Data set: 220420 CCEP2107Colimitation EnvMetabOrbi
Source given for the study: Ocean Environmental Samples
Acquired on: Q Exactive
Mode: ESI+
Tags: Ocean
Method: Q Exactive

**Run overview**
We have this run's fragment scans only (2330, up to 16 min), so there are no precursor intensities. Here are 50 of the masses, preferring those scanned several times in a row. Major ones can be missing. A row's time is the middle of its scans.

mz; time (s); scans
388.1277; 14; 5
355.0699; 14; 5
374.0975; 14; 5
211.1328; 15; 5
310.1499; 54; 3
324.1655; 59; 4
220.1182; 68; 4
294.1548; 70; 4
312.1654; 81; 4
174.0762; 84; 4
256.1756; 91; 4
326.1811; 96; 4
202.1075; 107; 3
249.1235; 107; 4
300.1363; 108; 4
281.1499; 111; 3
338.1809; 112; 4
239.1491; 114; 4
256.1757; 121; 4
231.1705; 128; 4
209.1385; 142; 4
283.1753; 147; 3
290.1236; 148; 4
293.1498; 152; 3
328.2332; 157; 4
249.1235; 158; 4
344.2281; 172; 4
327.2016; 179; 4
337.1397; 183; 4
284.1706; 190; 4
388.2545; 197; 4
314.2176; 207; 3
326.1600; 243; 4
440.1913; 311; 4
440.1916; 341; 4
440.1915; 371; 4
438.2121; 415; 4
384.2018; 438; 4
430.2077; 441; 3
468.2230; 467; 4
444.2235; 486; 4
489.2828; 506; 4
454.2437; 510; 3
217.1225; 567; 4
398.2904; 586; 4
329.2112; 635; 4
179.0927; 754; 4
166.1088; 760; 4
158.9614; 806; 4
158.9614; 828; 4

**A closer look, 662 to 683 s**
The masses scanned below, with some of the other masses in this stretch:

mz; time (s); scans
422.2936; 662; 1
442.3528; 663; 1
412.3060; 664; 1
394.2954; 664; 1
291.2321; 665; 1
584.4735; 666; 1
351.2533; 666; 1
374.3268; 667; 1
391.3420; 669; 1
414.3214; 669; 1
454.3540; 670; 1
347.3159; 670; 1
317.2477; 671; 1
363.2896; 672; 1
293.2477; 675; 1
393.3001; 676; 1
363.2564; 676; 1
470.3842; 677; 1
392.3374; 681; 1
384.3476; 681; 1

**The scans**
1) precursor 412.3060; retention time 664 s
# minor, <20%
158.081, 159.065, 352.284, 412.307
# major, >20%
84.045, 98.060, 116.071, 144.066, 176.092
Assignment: Composition C23H42NO5+; not identified further.

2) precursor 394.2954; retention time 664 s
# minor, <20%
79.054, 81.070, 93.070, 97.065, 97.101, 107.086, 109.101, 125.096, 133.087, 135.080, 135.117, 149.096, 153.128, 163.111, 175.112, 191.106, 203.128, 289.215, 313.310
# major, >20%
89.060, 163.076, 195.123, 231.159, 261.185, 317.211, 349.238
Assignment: Fragments: 349.238 C21H33O4+, 317.211 C20H29O3+, 261.185 C17H25O2+, 231.159 C12H23O4+, 163.076 C10H11O2+, 135.117 C10H15+. Composition C23H40NO4+; not identified further.

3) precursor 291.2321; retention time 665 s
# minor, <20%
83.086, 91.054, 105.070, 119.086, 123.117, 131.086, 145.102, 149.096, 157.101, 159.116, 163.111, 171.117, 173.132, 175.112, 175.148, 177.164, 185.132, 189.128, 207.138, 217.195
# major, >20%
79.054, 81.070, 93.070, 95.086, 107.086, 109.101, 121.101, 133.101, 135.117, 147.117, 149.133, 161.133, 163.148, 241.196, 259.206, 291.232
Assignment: Composition C19H31O2+; not identified further.

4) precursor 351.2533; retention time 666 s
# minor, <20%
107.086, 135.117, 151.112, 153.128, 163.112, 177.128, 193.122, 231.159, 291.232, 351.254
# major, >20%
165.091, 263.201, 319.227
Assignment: Fragment formulas: 319.227 C20H31O3+, 263.201 C17H27O2+, 165.091 C10H13O2+. Ion C21H35O4+, likely [M+H]+ of C21H34O4; structure open.

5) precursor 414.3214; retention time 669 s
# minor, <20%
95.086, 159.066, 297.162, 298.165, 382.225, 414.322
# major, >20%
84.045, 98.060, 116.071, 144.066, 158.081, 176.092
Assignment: Assigned product ions: 176.092 C7H14NO4+, 144.066 C6H10NO3+, 116.071 C5H10NO2+. Ion C23H44NO5+, likely [M+H]+ of C23H43NO5; structure open. Likely class: Carboxylic acids and derivatives.

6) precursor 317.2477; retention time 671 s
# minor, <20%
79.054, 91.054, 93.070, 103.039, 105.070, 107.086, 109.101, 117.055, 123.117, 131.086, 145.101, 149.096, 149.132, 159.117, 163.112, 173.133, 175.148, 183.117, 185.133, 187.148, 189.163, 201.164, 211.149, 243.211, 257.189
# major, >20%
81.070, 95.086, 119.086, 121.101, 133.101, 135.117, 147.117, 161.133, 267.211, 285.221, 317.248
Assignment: Fragments: 285.221 C20H29O+, 133.101 C10H13+, 119.086 C9H11+, 81.070 C6H9+. Level 3: related to FA 20:5 ethyl ester, with -CH2 (-14.0157 Da). Likely C21H32O2, observed as [M+H]+. Probably one CH2 fewer (demethylated form or lower homolog); the site is not known. The formula is firmer than the structure.

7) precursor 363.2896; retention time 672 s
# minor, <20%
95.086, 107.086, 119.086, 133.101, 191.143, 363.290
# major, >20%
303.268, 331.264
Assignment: Composition C23H39O3+; not identified further.

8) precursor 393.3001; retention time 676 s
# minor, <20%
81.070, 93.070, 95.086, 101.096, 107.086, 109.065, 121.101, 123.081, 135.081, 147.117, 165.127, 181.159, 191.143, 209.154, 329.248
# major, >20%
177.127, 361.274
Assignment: Fragment formulas: 361.274 C23H37O3+, 177.127 C12H17O+, 135.081 C9H11O+. Composition C24H41O4+; not identified further.

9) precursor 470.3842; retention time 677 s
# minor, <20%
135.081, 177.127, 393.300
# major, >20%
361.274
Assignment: Fragments: 393.300 C24H41O4+, 177.127 C12H17O+. Ion formula probably C27H52NO5+. Much of the strong signal is not assigned to this ion.

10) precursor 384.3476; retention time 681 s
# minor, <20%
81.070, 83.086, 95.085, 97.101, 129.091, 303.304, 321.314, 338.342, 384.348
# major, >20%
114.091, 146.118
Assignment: Peaks explained: 338.342 C22H44NO+, 146.118 C7H16NO2+, 114.091 C6H12NO+. Ion C23H46NO3+, likely [M+H]+ of C23H45NO3; structure open.

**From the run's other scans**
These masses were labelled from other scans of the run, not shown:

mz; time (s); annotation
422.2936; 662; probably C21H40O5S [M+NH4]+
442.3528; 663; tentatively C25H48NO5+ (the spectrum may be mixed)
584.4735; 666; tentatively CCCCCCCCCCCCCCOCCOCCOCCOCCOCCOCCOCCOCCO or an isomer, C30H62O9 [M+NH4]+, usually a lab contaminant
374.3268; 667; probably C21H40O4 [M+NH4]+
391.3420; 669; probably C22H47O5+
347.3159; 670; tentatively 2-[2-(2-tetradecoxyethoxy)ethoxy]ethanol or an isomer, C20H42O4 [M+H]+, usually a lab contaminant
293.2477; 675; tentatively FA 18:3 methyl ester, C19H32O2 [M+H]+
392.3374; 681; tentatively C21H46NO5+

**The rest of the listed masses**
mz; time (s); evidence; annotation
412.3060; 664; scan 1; C23H42NO5+
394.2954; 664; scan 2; C23H40NO4+
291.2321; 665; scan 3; C19H31O2+
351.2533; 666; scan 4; probably C21H34O4 [M+H]+
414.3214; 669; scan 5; probably C23H43NO5 [M+H]+
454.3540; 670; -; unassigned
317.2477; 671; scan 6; probably C21H32O2 [M+H]+
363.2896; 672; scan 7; C23H39O3+
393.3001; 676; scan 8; C24H41O4+
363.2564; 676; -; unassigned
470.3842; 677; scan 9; tentatively C27H52NO5+ (the spectrum may be mixed)
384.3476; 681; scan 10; probably C23H45NO3 [M+H]+